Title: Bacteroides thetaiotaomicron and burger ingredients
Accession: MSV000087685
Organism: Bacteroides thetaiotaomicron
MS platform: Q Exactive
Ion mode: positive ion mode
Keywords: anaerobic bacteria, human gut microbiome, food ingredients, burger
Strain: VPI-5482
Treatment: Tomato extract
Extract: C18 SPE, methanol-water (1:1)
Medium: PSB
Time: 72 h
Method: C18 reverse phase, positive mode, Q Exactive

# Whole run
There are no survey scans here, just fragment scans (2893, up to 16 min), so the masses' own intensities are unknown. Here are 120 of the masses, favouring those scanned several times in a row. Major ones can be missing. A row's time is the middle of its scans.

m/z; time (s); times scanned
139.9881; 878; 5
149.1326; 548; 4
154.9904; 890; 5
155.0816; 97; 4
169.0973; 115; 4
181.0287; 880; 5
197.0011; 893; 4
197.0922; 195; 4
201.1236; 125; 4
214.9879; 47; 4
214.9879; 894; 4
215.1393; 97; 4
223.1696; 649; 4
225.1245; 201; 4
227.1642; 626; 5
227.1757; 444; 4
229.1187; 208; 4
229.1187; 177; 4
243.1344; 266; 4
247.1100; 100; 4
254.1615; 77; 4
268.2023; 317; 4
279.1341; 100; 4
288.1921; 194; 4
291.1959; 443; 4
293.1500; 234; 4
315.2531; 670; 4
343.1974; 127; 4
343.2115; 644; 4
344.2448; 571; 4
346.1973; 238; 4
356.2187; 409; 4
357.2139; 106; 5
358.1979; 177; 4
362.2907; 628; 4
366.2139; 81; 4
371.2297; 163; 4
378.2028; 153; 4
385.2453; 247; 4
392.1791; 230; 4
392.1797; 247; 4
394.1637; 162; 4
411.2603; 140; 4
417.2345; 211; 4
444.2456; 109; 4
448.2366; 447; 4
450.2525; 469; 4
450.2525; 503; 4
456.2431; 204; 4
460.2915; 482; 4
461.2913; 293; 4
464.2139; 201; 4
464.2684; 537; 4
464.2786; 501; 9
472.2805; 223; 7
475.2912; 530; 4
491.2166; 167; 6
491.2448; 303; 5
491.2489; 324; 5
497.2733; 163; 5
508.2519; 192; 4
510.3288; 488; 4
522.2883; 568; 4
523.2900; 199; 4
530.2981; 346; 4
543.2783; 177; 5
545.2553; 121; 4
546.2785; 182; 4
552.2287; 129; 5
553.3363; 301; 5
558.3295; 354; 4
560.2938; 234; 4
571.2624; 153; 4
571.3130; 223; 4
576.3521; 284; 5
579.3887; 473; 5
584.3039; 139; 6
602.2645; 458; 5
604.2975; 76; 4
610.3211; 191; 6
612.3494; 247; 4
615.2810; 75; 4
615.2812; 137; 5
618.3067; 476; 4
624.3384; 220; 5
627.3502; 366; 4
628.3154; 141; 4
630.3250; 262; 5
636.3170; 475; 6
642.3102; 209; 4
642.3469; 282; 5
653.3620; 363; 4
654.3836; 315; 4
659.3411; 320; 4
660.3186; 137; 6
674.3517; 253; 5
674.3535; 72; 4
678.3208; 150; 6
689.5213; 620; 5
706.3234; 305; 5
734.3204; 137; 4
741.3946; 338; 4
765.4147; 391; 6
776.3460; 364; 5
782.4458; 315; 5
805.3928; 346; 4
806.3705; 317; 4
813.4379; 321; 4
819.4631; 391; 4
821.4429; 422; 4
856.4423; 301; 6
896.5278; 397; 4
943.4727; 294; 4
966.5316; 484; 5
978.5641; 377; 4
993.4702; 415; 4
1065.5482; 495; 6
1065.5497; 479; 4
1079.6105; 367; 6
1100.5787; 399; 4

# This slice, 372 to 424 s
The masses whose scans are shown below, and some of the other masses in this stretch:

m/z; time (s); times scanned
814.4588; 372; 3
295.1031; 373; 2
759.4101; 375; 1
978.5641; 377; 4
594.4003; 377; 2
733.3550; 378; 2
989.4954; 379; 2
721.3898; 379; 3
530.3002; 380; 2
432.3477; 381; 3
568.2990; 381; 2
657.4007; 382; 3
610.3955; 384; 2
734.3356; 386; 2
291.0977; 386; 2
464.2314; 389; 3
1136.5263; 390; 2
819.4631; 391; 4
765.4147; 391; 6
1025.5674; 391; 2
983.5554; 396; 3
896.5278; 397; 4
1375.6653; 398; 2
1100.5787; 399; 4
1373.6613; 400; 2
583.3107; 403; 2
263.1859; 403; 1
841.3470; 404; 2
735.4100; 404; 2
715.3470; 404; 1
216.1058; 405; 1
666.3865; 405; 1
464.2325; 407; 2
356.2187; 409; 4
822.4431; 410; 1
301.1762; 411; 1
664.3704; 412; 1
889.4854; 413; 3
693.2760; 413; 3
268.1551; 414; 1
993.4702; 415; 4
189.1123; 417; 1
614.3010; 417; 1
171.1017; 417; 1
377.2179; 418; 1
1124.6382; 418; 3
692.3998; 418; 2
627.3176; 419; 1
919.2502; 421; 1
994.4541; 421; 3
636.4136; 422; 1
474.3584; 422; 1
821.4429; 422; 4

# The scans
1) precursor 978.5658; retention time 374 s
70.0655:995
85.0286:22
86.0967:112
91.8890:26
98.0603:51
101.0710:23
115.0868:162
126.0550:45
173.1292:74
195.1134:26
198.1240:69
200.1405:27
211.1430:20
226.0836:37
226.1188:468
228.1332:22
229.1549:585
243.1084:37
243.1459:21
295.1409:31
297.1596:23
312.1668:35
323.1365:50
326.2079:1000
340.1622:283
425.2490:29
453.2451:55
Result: Tentative composition C45H76N11O13+.
Peak formulas, by exact mass:
326.2079 C16H28N3O4+
323.1365 C15H15N8O+
229.1549 C11H21N2O3+
226.1188 C10H16N3O3+
198.1240 C9H16N3O2+
173.1292 C8H17N2O2+
126.0550 C6H8NO2+
115.0868 C5H11N2O+
98.0603 C5H8NO+
86.0967 C5H12N+
70.0655 C4H8N+

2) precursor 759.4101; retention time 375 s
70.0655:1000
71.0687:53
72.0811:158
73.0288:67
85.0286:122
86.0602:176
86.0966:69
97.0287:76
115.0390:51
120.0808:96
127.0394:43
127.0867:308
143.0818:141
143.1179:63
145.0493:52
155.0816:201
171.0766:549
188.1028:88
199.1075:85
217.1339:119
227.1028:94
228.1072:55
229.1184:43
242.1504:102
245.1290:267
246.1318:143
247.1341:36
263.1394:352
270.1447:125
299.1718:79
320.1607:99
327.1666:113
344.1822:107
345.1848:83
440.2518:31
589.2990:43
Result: Tentative composition C37H56N7O10+. What was isolated is the M+1 isotope of that ion.

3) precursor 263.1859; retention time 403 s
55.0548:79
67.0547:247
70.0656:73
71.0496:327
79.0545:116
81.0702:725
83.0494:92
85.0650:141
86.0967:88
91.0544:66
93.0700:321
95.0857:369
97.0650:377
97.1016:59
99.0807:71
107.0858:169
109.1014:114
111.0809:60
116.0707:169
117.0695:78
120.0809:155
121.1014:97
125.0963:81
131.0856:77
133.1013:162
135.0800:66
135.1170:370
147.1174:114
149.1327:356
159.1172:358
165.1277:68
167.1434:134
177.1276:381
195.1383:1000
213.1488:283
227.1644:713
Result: Neutral losses: 2 H2O to 227.1644. Low-mass fragments fit 120.0809 C8H10N+, 99.0807 C6H11O+, 97.1016 C7H13+, 86.0967 C5H12N+, 85.0650 C5H9O+, 71.0496 C4H7O+, 70.0656 C4H8N+, 55.0548 C4H7+. Possible markers: 120.0809 (phenylalanine immonium).

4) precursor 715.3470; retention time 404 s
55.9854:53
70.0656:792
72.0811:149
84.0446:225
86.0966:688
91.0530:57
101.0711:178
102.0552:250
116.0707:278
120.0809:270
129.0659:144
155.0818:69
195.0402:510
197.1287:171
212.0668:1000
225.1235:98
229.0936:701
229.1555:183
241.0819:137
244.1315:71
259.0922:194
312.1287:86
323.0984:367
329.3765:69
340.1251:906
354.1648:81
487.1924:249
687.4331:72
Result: Low-mass fragments fit 155.0818 C7H11N2O2+, 129.0659 C5H9N2O2+, 120.0809 C8H10N+, 116.0707 C5H10NO2+, 102.0552 C4H8NO2+, 101.0711 C4H9N2O+, 86.0966 C5H12N+, 84.0446 C4H6NO+, 72.0811 C4H10N+, 70.0656 C4H8N+. Possible markers: 120.0809 (phenylalanine immonium), 86.0966 (leucine or isoleucine immonium), 84.0446 (glutamate or glutamine fragment).

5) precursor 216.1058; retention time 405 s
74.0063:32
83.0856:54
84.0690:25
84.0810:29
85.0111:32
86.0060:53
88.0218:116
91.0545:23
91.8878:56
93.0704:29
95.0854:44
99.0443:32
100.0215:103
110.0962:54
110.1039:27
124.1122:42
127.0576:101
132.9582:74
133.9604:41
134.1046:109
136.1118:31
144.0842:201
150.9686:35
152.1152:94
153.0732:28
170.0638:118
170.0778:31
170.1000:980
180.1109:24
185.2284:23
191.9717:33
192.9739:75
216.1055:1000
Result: Ion C10H18NO2S+, likely [M+H]+ of C10H17NO2S; structure open. Class: Carboxylic acids and derivatives.
Peak formulas, by exact mass:
216.1055 C10H18NO2S+ (precursor)
170.1000 C9H16NS+ (CH2O2 lost)
170.0638 C8H12NOS+ (C2H6O lost)
144.0842 C7H14NS+ (C3H4O2 lost)
127.0576 C7H11S+ (C3H7NO2 lost)
124.1122 C8H14N+ (C2H4O2S lost)
110.0962 C7H12N+ (C3H6O2S lost)
100.0215 C4H6NS+ (C6H12O2 lost)
95.0854 C7H11+ (C3H7NO2S lost)
88.0218 C3H6NS+ (C7H12O2 lost)
86.0060 C3H4NS+ (C7H14O2 lost)
83.0856 C6H11+ (C4H7NO2S lost)

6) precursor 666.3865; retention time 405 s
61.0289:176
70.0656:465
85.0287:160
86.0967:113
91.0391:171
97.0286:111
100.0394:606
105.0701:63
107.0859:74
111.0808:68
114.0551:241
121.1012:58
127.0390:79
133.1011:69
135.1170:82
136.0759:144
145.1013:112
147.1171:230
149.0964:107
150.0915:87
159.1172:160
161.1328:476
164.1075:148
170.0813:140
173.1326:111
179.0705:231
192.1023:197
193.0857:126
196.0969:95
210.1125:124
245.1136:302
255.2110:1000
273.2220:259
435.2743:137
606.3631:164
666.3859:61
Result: Tentative composition C35H56NO11+.
Peak formulas, by exact mass:
666.3859 C35H56NO11+ (precursor)
606.3631 C33H52NO9+ (C2H4O2 lost)
435.2743 C25H39O6+
273.2220 C19H29O+
255.2110 C19H27+
210.1125 C11H16NO3+
196.0969 C10H14NO3+
193.0857 C11H13O3+
192.1023 C11H14NO2+
179.0705 C10H11O3+
173.1326 C13H17+
170.0813 C8H12NO3+
164.1075 C10H14NO+
161.1328 C12H17+
159.1172 C12H15+
150.0915 C9H12NO+
149.0964 C10H13O+
147.1171 C11H15+
145.1013 C11H13+
136.0759 C8H10NO+
135.1170 C10H15+
133.1011 C10H13+
127.0390 C6H7O3+
121.1012 C9H13+
114.0551 C5H8NO2+
111.0808 C7H11O+
107.0859 C8H11+
105.0701 C8H9+
100.0394 C4H6NO2+
97.0286 C5H5O2+
91.0391 C3H7O3+
86.0967 C5H12N+
85.0287 C4H5O2+
70.0656 C4H8N+
61.0289 C2H5O2+

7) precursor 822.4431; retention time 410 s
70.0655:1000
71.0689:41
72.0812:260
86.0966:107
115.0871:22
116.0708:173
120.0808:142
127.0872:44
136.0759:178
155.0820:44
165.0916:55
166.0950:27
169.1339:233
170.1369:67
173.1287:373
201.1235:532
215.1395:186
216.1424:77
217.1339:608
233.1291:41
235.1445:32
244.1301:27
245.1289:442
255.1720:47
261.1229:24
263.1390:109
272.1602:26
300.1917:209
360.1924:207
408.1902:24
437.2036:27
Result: Ion formula C42H60N7O10+; adduct and structure open. Class: Carboxylic acids and derivatives.
Peak formulas, by exact mass:
300.1917 C14H26N3O4+
263.1390 C14H19N2O3+
245.1289 C14H17N2O2+
233.1291 C13H17N2O2+
217.1339 C13H17N2O+
215.1395 C10H19N2O3+
201.1235 C9H17N2O3+
173.1287 C8H17N2O2+
169.1339 C9H17N2O+
165.0916 C10H13O2+
155.0820 C7H11N2O2+
136.0759 C8H10NO+
127.0872 C6H11N2O+
120.0808 C8H10N+
116.0708 C5H10NO2+
86.0966 C5H12N+
72.0812 C4H10N+
70.0655 C4H8N+

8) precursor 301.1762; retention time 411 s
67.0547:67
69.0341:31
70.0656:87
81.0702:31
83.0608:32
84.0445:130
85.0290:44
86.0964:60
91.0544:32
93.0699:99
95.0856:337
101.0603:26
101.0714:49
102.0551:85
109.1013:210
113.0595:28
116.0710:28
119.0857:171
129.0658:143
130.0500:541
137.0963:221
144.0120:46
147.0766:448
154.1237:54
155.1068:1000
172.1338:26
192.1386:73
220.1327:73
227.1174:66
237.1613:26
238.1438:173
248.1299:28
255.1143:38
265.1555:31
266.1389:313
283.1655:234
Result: Ion C14H25N2O5+, likely [M+H]+ of C14H24N2O5; structure open. Class: Carboxylic acids and derivatives.
Peak formulas, by exact mass:
283.1655 C14H23N2O4+ (H2O lost)
266.1389 C14H20NO4+ (H2O + NH3 lost)
238.1438 C13H20NO3+ (CH5NO2 lost)
220.1327 C13H18NO2+
192.1386 C12H18NO+ (C2H7NO4 lost)
155.1068 C9H15O2+ (C5H10N2O3 lost)
154.1237 C9H16NO+ (C5H9NO4 lost)
147.0766 C5H11N2O3+ (C9H14O2 lost)
137.0963 C9H13O+ (C5H12N2O4 lost)
130.0500 C5H8NO3+ (C9H17NO2 lost)
129.0658 C5H9N2O2+ (C9H16O3 lost)
119.0857 C9H11+ (C5H14N2O5 lost)
109.1013 C8H13+ (C6H12N2O5 lost)
102.0551 C4H8NO2+ (C10H17NO3 lost)
101.0714 C4H9N2O+
95.0856 C7H11+
93.0699 C7H9+
86.0964 C5H12N+
85.0290 C4H5O2+
84.0445 C4H6NO+
70.0656 C4H8N+
67.0547 C5H7+

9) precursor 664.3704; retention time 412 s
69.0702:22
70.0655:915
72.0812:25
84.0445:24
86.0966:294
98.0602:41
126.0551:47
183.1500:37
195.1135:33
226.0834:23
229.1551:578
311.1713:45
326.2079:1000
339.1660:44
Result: Ion formula C31H50N7O9+; adduct and structure open. Class: Polypeptides.
Peak formulas, by exact mass:
326.2079 C16H28N3O4+
229.1551 C11H21N2O3+
126.0551 C6H8NO2+
98.0602 C5H8NO+
86.0966 C5H12N+
70.0655 C4H8N+

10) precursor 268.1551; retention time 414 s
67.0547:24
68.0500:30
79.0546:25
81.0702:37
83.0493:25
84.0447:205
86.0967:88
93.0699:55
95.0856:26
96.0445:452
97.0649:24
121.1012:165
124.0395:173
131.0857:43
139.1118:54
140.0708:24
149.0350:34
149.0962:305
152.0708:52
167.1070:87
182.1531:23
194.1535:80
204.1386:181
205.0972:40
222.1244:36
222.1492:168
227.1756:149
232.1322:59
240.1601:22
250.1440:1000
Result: Tentative composition C14H22NO4+.
Peak formulas, by exact mass:
250.1440 C14H20NO3+ (H2O lost)
222.1492 C13H20NO2+ (CH2O2 lost)
204.1386 C13H18NO+ (CH2O2 + H2O lost)
194.1535 C12H20NO+ (C2H2O3 lost)
167.1070 C10H15O2+ (C4H7NO2 lost)
152.0708 C8H10NO2+ (C6H12O2 lost)
149.0962 C10H13O+ (C4H9NO3 lost)
139.1118 C9H15O+ (C5H7NO3 lost)
131.0857 C10H11+ (C4H11NO4 lost)
124.0395 C6H6NO2+ (C8H16O2 lost)
121.1012 C9H13+ (C5H9NO4 lost)
96.0445 C5H6NO+ (C9H16O3 lost)
93.0699 C7H9+ (C7H13NO4 lost)
86.0967 C5H12N+ (C9H10O4 lost)
84.0447 C4H6NO+ (C10H16O3 lost)

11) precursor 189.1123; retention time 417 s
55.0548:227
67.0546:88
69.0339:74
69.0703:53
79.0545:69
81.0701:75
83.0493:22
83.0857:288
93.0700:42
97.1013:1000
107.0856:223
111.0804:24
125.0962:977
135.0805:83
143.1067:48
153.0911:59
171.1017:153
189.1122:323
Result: Azelaic acid, C9H16O4, [M+H]+, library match (level 2). SMILES O=C(O)CCCCCCCC(=O)O A positional isomer or stereoisomer could give the same spectrum. Compound class: Fatty Acyls.
Peak formulas, by exact mass:
189.1122 C9H17O4+ (precursor)
171.1017 C9H15O3+ (H2O lost)
153.0911 C9H13O2+ (2 H2O lost)
143.1067 C8H15O2+ (CH2O2 lost)
135.0805 C9H11O+ (3 H2O lost)
125.0962 C8H13O+ (CH2O2 + H2O lost)
111.0804 C7H11O+ (C2H6O3 lost)
107.0856 C8H11+
97.1013 C7H13+ (C2H4O4 lost)
93.0700 C7H9+
83.0857 C6H11+ (C3H6O4 lost)
83.0493 C5H7O+ (C4H10O3 lost)
81.0701 C6H9+ (C3H8O4 lost)
79.0545 C6H7+
69.0703 C5H9+ (C4H8O4 lost)
69.0339 C4H5O+ (C5H12O3 lost)
67.0546 C5H7+ (C4H10O4 lost)
55.0548 C4H7+ (C5H10O4 lost)

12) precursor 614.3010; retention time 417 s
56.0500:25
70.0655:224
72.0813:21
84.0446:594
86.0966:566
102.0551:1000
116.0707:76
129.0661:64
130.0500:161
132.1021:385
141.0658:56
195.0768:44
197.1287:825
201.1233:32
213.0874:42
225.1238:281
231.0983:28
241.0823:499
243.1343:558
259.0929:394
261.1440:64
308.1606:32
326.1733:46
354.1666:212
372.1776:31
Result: Ion C27H44N5O11+, likely [M+H]+ of C27H43N5O11; structure open. Class: Polypeptides.
Peak formulas, by exact mass:
354.1666 C16H24N3O6+
261.1440 C11H21N2O5+
259.0929 C10H15N2O6+
243.1343 C11H19N2O4+
241.0823 C10H13N2O5+
225.1238 C11H17N2O3+
213.0874 C9H13N2O4+
197.1287 C10H17N2O2+
195.0768 C9H11N2O3+
141.0658 C6H9N2O2+
132.1021 C6H14NO2+
130.0500 C5H8NO3+
129.0661 C5H9N2O2+
116.0707 C5H10NO2+
102.0551 C4H8NO2+
86.0966 C5H12N+
84.0446 C4H6NO+
70.0655 C4H8N+
Chance of each structure for C27H43N5O11 [M+H]+:
CC(C)CC(NC(=O)C(CCC(=O)O)NC(=O)C(CCC(=O)O)NC(=O)C(CC(C)C)NC(=O)C1CCC(=O)N1)C(=O)O (in silico): 11%
CCC(C)C(NC(=O)C(CCC(=O)O)NC(=O)C(CCC(=O)O)NC(=O)C(NC(=O)C1CCC(=O)N1)C(C)CC)C(=O)O (in silico): 5%
none of these: 84%

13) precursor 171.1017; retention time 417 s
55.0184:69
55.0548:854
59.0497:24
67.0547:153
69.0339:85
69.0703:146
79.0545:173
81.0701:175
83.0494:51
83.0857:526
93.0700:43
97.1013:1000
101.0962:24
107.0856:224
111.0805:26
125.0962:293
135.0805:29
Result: Elutes with scan 11, and together they fit one molecule, C9H16O4, as [M+H]+ there and [M+H-H2O]+ here. That would make the ion C9H15O3+.
Peak formulas, by exact mass:
125.0962 C8H13O+ (CH2O2 lost)
107.0856 C8H11+ (CH2O2 + H2O lost)
97.1013 C7H13+ (C2H2O3 lost)
93.0700 C7H9+ (C2H6O3 lost)
83.0857 C6H11+ (C3H4O3 lost)
83.0494 C5H7O+ (C4H8O2 lost)
81.0701 C6H9+ (C3H6O3 lost)
79.0545 C6H7+ (C3H8O3 lost)
69.0703 C5H9+ (C4H6O3 lost)
69.0339 C4H5O+ (C5H10O2 lost)
67.0547 C5H7+ (C4H8O3 lost)
55.0548 C4H7+ (C5H8O3 lost)
55.0184 C3H3O+ (C6H12O2 lost)

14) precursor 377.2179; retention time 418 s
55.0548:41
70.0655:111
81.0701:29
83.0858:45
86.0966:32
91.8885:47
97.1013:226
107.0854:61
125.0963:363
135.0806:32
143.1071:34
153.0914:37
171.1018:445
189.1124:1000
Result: Comes out with scan 11, and together they fit one molecule, C9H16O4, as [M+H]+ there and [2M+H]+ here. Going by this scan only: The ion at 189.1124 would be the monomer if this is a proton-bound dimer. Low-mass fragments fit 171.1018 C9H15O3+, 125.0963 C8H13O+, 107.0854 C8H11+, 97.1013 C7H13+, 70.0655 C4H8N+.

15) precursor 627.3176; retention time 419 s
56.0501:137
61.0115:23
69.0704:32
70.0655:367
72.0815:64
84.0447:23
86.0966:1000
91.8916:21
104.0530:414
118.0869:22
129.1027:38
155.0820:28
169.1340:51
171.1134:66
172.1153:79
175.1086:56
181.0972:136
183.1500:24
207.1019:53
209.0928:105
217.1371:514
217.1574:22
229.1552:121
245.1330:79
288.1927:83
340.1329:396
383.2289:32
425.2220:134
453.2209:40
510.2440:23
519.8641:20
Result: Ion C28H47N6O8S+, likely [M+H]+ of C28H46N6O8S; structure open. Class: Polypeptides.
Peak formulas, by exact mass:
288.1927 C13H26N3O4+
229.1552 C11H21N2O3+
217.1371 C10H21N2OS+
209.0928 C10H13N2O3+
181.0972 C9H13N2O2+
175.1086 C7H15N2O3+
172.1153 C9H18NS+
171.1134 C8H15N2O2+
169.1340 C9H17N2O+
104.0530 C4H10NS+
86.0966 C5H12N+
72.0815 C4H10N+
70.0655 C4H8N+
56.0501 C3H6N+
Chance of each structure for C28H46N6O8S [M+H]+:
CCC(C)C(NC(=O)C(CCSC)NC(=O)C1CCCN1C(=O)C1CCC(=O)N1)C(=O)NCC(=O)NC(C(=O)O)C(C)C (in silico): 18%
none of these: 82%

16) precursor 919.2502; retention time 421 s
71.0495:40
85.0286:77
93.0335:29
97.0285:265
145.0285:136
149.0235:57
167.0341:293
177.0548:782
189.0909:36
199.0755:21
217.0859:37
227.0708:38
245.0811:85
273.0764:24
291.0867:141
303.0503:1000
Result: Ion formula C42H47O23+; adduct and structure open. Class: Flavonoids.
Peak formulas, by exact mass:
303.0503 C15H11O7+
291.0867 C15H15O6+
245.0811 C14H13O4+
177.0548 C10H9O3+
167.0341 C8H7O4+
149.0235 C8H5O3+
145.0285 C9H5O2+
97.0285 C5H5O2+
85.0286 C4H5O2+
71.0495 C4H7O+

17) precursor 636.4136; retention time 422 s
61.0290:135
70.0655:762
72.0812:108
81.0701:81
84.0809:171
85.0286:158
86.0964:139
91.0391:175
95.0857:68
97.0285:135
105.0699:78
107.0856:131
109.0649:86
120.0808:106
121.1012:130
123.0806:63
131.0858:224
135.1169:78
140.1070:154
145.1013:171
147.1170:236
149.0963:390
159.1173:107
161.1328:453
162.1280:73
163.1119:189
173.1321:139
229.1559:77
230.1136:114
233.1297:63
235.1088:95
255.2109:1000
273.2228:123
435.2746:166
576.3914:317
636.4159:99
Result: Ion C35H58NO9+, likely [M+H]+ of C35H57NO9; structure open. Class: Steroids and steroid derivatives.
Peak formulas, by exact mass:
636.4159 C35H58NO9+ (precursor)
576.3914 C33H54NO7+ (C2H4O2 lost)
435.2746 C25H39O6+
255.2109 C19H27+
173.1321 C13H17+
163.1119 C11H15O+
162.1280 C11H16N+
161.1328 C12H17+
159.1173 C12H15+
149.0963 C10H13O+
147.1170 C11H15+
145.1013 C11H13+
140.1070 C8H14NO+
135.1169 C10H15+
131.0858 C10H11+
123.0806 C8H11O+
121.1012 C9H13+
120.0808 C8H10N+
109.0649 C7H9O+
107.0856 C8H11+
105.0699 C8H9+
97.0285 C5H5O2+
95.0857 C7H11+
91.0391 C3H7O3+
86.0964 C5H12N+
85.0286 C4H5O2+
84.0809 C5H10N+
81.0701 C6H9+
72.0812 C4H10N+
70.0655 C4H8N+
61.0290 C2H5O2+
Chance of each structure for C35H57NO9 [M+H]+:
CC(=O)OC1CC(C)CNC12OC1CC3C4CCC5CC(OC6OC(CO)C(O)C(O)C6O)CCC5(C)C4CCC3(C)C1C2C (in silico): 18%
none of these: 82%

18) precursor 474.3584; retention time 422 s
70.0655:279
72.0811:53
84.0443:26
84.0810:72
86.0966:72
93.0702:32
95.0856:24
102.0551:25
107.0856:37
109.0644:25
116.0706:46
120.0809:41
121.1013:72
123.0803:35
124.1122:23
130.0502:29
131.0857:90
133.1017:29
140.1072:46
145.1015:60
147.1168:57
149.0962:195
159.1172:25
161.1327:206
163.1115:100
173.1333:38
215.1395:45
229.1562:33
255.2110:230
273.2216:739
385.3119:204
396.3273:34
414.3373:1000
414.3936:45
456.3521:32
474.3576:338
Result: Ion formula C29H48NO4+; adduct and structure open. Class: Steroids and steroid derivatives.
Peak formulas, by exact mass:
474.3576 C29H48NO4+ (precursor)
414.3373 C27H44NO2+ (C2H4O2 lost)
273.2216 C19H29O+
255.2110 C19H27+
163.1115 C11H15O+
161.1327 C12H17+
149.0962 C10H13O+
147.1168 C11H15+
145.1015 C11H13+
140.1072 C8H14NO+
131.0857 C10H11+
121.1013 C9H13+
120.0809 C8H10N+
116.0706 C5H10NO2+
86.0966 C5H12N+
84.0810 C5H10N+
72.0811 C4H10N+
70.0655 C4H8N+

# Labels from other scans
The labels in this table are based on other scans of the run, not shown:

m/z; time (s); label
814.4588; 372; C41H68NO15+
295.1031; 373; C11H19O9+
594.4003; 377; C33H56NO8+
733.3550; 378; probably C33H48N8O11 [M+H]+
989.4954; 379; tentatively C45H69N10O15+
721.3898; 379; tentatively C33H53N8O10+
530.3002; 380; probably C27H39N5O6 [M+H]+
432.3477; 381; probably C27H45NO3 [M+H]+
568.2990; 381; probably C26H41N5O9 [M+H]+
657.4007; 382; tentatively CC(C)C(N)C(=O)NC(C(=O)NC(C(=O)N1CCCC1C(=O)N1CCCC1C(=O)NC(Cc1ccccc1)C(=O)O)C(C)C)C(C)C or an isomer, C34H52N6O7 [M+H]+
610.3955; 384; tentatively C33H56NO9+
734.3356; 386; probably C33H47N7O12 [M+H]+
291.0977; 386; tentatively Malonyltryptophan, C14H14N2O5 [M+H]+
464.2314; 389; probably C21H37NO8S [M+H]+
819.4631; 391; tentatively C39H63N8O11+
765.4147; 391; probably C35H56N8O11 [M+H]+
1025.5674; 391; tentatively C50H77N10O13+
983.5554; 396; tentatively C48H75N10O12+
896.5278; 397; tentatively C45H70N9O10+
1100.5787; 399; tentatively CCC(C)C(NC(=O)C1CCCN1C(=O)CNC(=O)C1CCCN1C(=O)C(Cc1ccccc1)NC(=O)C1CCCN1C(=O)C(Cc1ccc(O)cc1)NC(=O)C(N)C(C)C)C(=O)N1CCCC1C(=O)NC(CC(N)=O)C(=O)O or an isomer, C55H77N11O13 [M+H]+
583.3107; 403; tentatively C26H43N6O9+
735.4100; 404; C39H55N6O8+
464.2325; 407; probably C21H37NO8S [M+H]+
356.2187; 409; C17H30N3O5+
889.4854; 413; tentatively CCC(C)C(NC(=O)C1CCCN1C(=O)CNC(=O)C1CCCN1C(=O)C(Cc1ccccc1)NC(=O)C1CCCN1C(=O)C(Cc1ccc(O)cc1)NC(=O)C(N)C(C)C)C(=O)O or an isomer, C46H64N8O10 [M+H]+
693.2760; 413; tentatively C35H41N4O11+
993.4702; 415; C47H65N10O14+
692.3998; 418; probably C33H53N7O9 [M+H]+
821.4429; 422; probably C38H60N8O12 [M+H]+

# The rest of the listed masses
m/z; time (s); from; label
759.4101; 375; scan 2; perhaps an isotope peak of C37H56N7O10+
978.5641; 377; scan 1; tentatively C45H76N11O13+
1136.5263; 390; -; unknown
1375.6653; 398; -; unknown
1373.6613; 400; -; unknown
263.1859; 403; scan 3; unknown
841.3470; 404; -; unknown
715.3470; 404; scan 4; unknown
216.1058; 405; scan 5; probably C10H17NO2S [M+H]+
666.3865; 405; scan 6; tentatively C35H56NO11+
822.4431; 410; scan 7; C42H60N7O10+
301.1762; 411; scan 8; probably C14H24N2O5 [M+H]+
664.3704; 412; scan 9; C31H50N7O9+
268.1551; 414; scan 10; tentatively C14H22NO4+
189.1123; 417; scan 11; putatively Azelaic acid, C9H16O4 [M+H]+
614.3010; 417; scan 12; probably C27H43N5O11 [M+H]+
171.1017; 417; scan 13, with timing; probably [M+H-H2O]+ of the molecule that gives 189.1123 (putatively Azelaic acid)
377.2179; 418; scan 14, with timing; probably [2M+H]+ of the molecule that gives 189.1123 (putatively Azelaic acid)
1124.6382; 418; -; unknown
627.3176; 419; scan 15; probably C28H46N6O8S [M+H]+
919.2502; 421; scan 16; C42H47O23+
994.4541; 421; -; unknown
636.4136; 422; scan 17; probably C35H57NO9 [M+H]+
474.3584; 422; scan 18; C29H48NO4+

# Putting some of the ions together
- At 417 s, 3 masses probably come from one molecule, putatively Azelaic acid (C9H16O4): 189.1123 [M+H]+, 171.1017 [M+H-H2O]+ and 377.2179 [2M+H]+.